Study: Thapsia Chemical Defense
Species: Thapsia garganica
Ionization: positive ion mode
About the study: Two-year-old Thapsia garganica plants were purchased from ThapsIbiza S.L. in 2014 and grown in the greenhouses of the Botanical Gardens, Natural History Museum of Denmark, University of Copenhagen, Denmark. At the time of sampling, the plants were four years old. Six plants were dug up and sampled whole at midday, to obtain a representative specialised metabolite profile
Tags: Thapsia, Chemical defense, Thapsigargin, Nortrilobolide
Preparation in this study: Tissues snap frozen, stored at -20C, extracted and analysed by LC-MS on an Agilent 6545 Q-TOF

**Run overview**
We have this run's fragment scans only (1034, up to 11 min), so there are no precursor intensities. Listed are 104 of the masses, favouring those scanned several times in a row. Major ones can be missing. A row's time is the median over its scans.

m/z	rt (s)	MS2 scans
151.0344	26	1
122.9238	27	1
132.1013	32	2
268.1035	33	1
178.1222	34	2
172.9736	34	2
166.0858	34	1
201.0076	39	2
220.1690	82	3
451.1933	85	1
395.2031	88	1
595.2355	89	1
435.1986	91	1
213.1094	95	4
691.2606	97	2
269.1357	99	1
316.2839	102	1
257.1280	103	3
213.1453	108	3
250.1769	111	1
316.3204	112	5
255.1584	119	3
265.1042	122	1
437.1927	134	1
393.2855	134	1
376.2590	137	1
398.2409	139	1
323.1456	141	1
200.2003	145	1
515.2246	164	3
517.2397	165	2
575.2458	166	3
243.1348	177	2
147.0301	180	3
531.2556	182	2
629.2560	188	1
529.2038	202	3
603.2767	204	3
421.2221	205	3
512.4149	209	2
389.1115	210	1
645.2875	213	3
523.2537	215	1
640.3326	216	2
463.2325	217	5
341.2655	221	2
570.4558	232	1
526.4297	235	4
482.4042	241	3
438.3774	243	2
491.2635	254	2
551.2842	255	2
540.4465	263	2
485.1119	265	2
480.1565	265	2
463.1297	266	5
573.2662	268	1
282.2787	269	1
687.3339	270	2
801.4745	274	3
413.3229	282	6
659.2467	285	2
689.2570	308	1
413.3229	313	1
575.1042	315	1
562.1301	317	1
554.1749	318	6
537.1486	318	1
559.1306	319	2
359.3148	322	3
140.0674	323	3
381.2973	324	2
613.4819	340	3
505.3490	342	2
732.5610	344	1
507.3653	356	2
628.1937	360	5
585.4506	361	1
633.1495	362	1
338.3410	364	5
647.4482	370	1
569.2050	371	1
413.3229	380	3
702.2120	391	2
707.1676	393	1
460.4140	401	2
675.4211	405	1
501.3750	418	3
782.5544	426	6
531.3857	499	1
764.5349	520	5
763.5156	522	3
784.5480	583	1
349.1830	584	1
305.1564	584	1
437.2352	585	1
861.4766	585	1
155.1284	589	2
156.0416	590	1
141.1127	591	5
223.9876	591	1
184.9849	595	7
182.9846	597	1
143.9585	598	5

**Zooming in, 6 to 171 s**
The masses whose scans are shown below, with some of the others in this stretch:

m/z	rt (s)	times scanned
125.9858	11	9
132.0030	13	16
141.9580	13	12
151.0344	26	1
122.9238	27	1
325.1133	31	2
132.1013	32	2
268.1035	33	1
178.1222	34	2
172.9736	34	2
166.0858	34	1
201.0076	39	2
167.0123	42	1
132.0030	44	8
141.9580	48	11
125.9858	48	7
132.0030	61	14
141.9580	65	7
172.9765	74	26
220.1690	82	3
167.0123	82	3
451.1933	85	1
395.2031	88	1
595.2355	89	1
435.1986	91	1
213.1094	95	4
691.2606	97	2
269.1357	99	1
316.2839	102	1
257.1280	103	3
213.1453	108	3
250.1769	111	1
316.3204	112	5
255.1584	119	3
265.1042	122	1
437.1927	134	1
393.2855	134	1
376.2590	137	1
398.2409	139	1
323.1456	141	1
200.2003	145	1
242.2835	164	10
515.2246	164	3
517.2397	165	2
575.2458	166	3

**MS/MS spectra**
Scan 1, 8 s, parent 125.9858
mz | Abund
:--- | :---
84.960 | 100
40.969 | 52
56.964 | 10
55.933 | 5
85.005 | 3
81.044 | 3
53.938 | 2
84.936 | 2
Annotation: Likely inorganic or metal-containing ion. (p = 0.80)

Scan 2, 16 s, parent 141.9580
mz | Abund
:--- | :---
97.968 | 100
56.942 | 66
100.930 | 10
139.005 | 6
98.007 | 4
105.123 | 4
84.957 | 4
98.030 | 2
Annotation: Likely inorganic or metal-containing ion. (p = 0.80)

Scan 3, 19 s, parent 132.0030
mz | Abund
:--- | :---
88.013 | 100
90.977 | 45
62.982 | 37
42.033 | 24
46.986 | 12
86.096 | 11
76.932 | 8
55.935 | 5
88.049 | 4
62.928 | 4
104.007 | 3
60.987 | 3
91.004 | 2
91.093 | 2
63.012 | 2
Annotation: Reads as salt cluster ion (C3H4NO2Na2+). A better scan would help confirm this. (p = 0.95)

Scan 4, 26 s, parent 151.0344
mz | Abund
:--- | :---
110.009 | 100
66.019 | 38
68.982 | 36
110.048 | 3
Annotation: Ion formula probably C3H7N2O5+. This ion alone may not settle the call. (p = 0.68).
Peak formulas, by exact mass: m/z 110.009 CH4NO5+ (C2H3N lost)

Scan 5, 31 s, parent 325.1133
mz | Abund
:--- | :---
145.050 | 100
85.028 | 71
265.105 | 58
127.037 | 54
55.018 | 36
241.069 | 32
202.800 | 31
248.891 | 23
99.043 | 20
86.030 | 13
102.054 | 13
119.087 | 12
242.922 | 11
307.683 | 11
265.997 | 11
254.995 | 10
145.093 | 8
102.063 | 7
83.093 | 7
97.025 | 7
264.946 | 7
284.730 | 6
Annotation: The ion is C12H21O10+. (p = 1.00).
Peak formulas, by exact mass: m/z 55.018 C3H3O+ | m/z 85.028 C4H5O2+ | m/z 99.043 C5H7O2+ | m/z 145.050 C6H9O4+ (C6H12O6 lost) | m/z 241.069 C11H13O6+

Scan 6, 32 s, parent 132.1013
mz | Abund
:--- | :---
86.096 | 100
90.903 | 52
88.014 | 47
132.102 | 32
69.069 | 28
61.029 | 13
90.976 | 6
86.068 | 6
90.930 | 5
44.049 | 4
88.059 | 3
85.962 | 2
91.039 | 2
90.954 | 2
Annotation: [M+H]+ of C6H13NO2; a weak lead is Leucine, CC(C)CC(N)C(=O)O or something close to it. (p = 0.64).
Peak formulas, by exact mass: m/z 44.049 C2H6N+ (C4H8O2 lost) | m/z 61.029 C2H5O2+ (C4H9N lost) | m/z 69.069 C5H9+ (CH5NO2 lost) | m/z 86.096 C5H12N+ (CH2O2 lost) | m/z 132.102 C6H14NO2+ precursor

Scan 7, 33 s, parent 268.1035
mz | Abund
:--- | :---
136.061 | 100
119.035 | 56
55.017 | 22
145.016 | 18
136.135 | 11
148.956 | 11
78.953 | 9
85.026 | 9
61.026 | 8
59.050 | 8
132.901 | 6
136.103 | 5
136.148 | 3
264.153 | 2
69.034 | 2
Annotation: [M+H]+ of C10H13N5O4; a weak lead is Adenosine, Nc1ncnc2c1ncn2C1OC(CO)C(O)C1O or something close to it. (p = 0.63). Class: Purine nucleosides.
Ranked candidates for C10H13N5O4 [M+H]+: Adenosine, Nc1ncnc2c1ncn2C1OC(CO)C(O)C1O (34%) | 2-(hydroxymethyl)-5-(2-imino-1H-purin-9-yl)oxolane-3,4-diol, N=c1nc2c(c[nH]1)ncn2C1OC(CO)C(O)C1O (7%) | not listed (59%)
Peak formulas, by exact mass: m/z 55.017 C3H3O+ | m/z 136.061 C5H6N5+ (C5H8O4 lost)

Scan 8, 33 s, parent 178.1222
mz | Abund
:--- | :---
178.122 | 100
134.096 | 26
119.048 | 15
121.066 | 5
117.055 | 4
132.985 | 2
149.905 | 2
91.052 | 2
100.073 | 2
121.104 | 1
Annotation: Likely formula C11H15NO ([M+H]+, ion C11H16NO+). A better scan would help confirm this. (p = 0.92).
Peak formulas, by exact mass: m/z 119.048 C8H7O+ (C3H9N lost) | m/z 134.096 C9H12N+ (C2H4O lost) | m/z 178.122 C11H16NO+ precursor

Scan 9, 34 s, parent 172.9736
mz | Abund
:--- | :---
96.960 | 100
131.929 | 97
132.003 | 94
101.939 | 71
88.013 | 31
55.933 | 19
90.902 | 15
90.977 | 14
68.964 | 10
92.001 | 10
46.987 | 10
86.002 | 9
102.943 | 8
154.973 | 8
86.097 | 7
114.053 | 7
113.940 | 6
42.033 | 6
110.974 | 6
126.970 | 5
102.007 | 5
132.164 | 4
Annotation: Likely inorganic or metal-containing ion. (p = 0.80)

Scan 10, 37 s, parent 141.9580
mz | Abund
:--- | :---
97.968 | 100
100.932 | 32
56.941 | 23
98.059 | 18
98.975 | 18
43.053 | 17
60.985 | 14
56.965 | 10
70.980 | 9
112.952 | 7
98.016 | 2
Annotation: Likely inorganic or metal-containing ion. (p = 0.80)

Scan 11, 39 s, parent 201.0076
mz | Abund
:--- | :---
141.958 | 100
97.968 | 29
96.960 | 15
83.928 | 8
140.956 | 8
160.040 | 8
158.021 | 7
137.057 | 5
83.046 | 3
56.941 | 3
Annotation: Likely inorganic or metal-containing ion. (p = 0.80)

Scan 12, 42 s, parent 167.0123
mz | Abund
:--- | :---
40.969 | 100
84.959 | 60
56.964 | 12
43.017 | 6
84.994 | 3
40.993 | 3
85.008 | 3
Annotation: Likely inorganic or metal-containing ion. (p = 0.80)

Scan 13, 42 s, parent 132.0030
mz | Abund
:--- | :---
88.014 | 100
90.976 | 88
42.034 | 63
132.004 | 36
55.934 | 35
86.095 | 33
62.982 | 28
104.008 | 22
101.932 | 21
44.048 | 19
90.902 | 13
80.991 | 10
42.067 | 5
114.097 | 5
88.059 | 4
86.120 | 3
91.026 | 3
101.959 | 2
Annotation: Reads as salt cluster ion (C3H4NO2Na2+). A better scan would help confirm this. (p = 0.95)

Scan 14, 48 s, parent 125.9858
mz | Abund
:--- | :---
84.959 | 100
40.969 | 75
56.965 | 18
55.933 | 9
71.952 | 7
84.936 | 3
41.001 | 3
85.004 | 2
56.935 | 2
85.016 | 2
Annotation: Likely inorganic or metal-containing ion. (p = 0.80)

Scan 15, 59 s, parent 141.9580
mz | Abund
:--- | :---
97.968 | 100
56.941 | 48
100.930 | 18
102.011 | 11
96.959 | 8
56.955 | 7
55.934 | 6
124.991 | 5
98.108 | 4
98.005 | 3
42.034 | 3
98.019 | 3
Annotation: Likely inorganic or metal-containing ion. (p = 0.80)

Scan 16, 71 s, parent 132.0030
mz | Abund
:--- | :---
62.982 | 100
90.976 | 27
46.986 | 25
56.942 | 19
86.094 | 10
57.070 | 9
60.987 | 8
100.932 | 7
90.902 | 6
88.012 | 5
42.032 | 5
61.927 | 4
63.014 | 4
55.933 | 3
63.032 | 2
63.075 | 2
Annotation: Likely inorganic or metal-containing ion. (p = 0.80)

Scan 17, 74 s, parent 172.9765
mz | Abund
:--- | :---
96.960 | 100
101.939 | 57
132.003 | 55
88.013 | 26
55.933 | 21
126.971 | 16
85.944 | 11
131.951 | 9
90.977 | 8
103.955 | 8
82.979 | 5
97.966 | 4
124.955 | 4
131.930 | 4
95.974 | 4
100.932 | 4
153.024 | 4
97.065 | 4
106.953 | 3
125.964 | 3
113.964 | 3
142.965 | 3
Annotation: Likely inorganic or metal-containing ion. (p = 0.80)

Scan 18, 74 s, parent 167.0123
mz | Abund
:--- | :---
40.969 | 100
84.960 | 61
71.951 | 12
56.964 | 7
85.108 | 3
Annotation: Likely inorganic or metal-containing ion. (p = 0.80)

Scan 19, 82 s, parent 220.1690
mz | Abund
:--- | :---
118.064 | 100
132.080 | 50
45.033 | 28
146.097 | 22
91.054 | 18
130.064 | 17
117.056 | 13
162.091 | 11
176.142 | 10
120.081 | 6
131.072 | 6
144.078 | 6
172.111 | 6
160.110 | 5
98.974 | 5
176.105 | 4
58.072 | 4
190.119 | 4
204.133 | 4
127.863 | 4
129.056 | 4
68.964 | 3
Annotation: Likely formula C14H21NO ([M+H]+, ion C14H22NO+). (p = 0.73).
Peak formulas, by exact mass: m/z 45.033 C2H5O+ (C12H17N lost) | m/z 91.054 C7H7+ (C7H15NO lost) | m/z 117.056 C8H7N+• | m/z 118.064 C8H8N+ (C6H14O lost) | m/z 120.081 C8H10N+ (C6H12O lost) | m/z 132.080 C9H10N+ (C5H12O lost) | m/z 146.097 C10H12N+ (C4H10O lost) | m/z 160.110 C11H14N+ (C3H8O lost) | m/z 162.091 C10H12NO+ (C4H10 lost) | m/z 172.111 C12H14N+ | m/z 176.105 C11H14NO+ (C3H8 lost) | m/z 176.142 C12H18N+ (C2H4O lost)

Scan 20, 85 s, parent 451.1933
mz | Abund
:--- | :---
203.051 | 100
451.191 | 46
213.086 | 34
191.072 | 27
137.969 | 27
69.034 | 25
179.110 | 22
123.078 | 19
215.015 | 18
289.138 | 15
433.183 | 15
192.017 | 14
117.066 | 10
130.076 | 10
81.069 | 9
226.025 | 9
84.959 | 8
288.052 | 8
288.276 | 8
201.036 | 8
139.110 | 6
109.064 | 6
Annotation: Ion formula probably C21H32NaO9+. (p = 0.73).
Peak formulas, by exact mass: m/z 69.034 C4H5O+ | m/z 81.069 C6H9+ | m/z 109.064 C7H9O+ | m/z 123.078 C6H12NaO+ | m/z 139.110 C7H16NaO+ | m/z 201.036 C6H10NaO6+ | m/z 203.051 C6H12NaO6+ | m/z 213.086 C12H14NaO2+ | m/z 215.015 C6H8NaO7+ | m/z 433.183 C21H30NaO8+ (H2O lost) | m/z 451.191 C21H32NaO9+ precursor

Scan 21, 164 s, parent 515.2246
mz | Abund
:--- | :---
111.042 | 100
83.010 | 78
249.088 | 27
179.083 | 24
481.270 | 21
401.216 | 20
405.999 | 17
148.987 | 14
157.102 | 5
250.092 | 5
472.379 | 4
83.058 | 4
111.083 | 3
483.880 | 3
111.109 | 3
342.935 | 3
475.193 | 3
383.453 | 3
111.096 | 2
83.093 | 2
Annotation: Ion formula probably C26H36NaO9+. (p = 0.64).
Ranked candidates for C26H36O9 [M+Na]+: CC(=O)OC1CC(C)C(C)(C2CC3C=COC3O2)C2CC3OC(OC(=O)C(C)C)C12C1(CO1)C3O (12%) | not listed (88%)
Peak formulas, by exact mass: m/z 83.010 C2H4NaO2+ | m/z 111.042 C4H8NaO2+ | m/z 157.102 C12H13+ | m/z 249.088 C15H14NaO2+

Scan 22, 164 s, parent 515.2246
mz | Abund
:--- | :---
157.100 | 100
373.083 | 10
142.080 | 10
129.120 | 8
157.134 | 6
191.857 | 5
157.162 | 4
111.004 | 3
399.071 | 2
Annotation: Likely formula C26H36O9 ([M+Na]+, ion C26H36NaO9+). This ion alone may not settle the call. (p = 0.76).
Peak formulas, by exact mass: m/z 157.100 C12H13+

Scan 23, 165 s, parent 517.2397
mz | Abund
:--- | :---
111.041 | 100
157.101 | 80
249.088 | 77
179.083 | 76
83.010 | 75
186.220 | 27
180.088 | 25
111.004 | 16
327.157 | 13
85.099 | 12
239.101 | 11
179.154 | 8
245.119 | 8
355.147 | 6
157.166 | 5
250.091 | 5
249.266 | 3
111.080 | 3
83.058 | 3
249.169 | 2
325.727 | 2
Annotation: Likely formula C26H38O9 ([M+Na]+, ion C26H38NaO9+). This ion alone may not settle the call. (p = 0.88).
Peak formulas, by exact mass: m/z 83.010 C2H4NaO2+ | m/z 111.004 C3H4NaO3+ | m/z 111.041 C4H8NaO2+ | m/z 157.101 C12H13+ | m/z 249.088 C15H14NaO2+

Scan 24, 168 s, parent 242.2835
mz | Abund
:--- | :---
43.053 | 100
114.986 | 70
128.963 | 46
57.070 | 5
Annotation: The ion is C16H36N+. Much of the strong signal is not assigned to this ion.

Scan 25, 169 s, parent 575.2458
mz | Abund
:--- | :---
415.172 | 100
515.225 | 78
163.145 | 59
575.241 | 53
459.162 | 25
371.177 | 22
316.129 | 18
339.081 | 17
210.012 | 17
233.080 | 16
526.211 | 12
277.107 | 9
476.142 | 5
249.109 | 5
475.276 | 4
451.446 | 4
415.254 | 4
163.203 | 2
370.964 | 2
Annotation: Ion formula probably C28H40NaO11+. (p = 0.64).
Ranked candidates for C28H40O11 [M+Na]+: CC=C(C)C(=O)OC1C(C)=C2C(C1OC(=O)CCCCC)C(C)(OC(C)=O)CC(O)C1(O)C2OC(=O)C1(C)O (13%) | not listed (87%)
Peak formulas, by exact mass: m/z 210.012 C7H7NaO6+• | m/z 233.080 C13H13O4+ | m/z 249.109 C12H18NaO4+ | m/z 277.107 C15H17O5+ | m/z 339.081 C17H16NaO6+ | m/z 459.162 C22H28NaO9+ (C6H12O2 lost) | m/z 515.225 C26H36NaO9+ (C2H4O2 lost) | m/z 575.241 C28H40NaO11+ precursor

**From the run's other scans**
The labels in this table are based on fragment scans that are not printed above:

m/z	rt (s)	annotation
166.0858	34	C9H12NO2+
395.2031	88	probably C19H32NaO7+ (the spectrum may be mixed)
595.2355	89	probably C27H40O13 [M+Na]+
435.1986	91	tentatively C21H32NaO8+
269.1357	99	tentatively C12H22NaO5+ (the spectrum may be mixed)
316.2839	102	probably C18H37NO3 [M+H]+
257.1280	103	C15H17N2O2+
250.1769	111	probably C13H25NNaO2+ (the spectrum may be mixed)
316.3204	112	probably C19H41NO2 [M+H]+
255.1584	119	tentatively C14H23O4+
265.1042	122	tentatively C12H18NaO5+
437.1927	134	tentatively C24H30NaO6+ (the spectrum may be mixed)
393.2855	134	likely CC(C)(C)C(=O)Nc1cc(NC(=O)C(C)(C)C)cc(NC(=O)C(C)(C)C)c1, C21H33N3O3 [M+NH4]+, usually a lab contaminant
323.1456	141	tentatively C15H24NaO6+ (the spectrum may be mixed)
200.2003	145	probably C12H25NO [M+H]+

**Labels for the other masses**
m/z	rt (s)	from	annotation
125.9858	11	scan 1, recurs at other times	probably an inorganic or metal-containing ion (perhaps background, or a peak's tail)
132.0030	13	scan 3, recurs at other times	probably a salt cluster ion (perhaps background, or a peak's tail)
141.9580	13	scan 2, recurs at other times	probably an inorganic or metal-containing ion (perhaps background, or a peak's tail)
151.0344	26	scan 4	tentatively C3H7N2O5+
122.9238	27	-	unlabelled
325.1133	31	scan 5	C12H21O10+
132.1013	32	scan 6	tentatively Leucine or an isomer, C6H13NO2 [M+H]+
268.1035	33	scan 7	tentatively Adenosine or an isomer, C10H13N5O4 [M+H]+
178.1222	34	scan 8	probably C11H15NO [M+H]+
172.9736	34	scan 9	probably an inorganic or metal-containing ion
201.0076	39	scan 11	probably an inorganic or metal-containing ion
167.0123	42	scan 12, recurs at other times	probably an inorganic or metal-containing ion (perhaps background, or a peak's tail)
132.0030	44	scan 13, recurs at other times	probably a salt cluster ion (perhaps background, or a peak's tail)
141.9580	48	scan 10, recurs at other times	probably an inorganic or metal-containing ion (perhaps background, or a peak's tail)
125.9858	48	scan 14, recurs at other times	probably an inorganic or metal-containing ion (perhaps background, or a peak's tail)
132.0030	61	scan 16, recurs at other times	probably an inorganic or metal-containing ion (perhaps background, or a peak's tail)
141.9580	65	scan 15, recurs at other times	probably an inorganic or metal-containing ion (perhaps background, or a peak's tail)
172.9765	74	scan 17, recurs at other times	probably an inorganic or metal-containing ion (perhaps background, or a peak's tail)
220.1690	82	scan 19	probably C14H21NO [M+H]+
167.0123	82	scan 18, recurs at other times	probably an inorganic or metal-containing ion (perhaps background, or a peak's tail)
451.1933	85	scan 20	tentatively C21H32NaO9+
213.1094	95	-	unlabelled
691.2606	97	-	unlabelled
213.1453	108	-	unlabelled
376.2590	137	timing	probably [M+H]+ of the molecule that gives 393.2855 (C21H33N3O3), usually a lab contaminant
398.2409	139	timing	probably [M+Na]+ of the molecule that gives 393.2855 (C21H33N3O3), usually a lab contaminant
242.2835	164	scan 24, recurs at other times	probably C16H36N+ (the spectrum may be mixed) (perhaps background, or a peak's tail)
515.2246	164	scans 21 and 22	probably C26H36O9 [M+Na]+
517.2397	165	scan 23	probably C26H38O9 [M+Na]+
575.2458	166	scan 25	tentatively C28H40NaO11+

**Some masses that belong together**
- At 134 s, 3 masses probably come from one molecule, likely CC(C)(C)C(=O)Nc1cc(NC(=O)C(C)(C)C)cc(NC(=O)C(C)(C)C)c1 (C21H33N3O3), usually a lab contaminant: 393.2855 [M+NH4]+, 376.2590 [M+H]+ and 398.2409 [M+Na]+.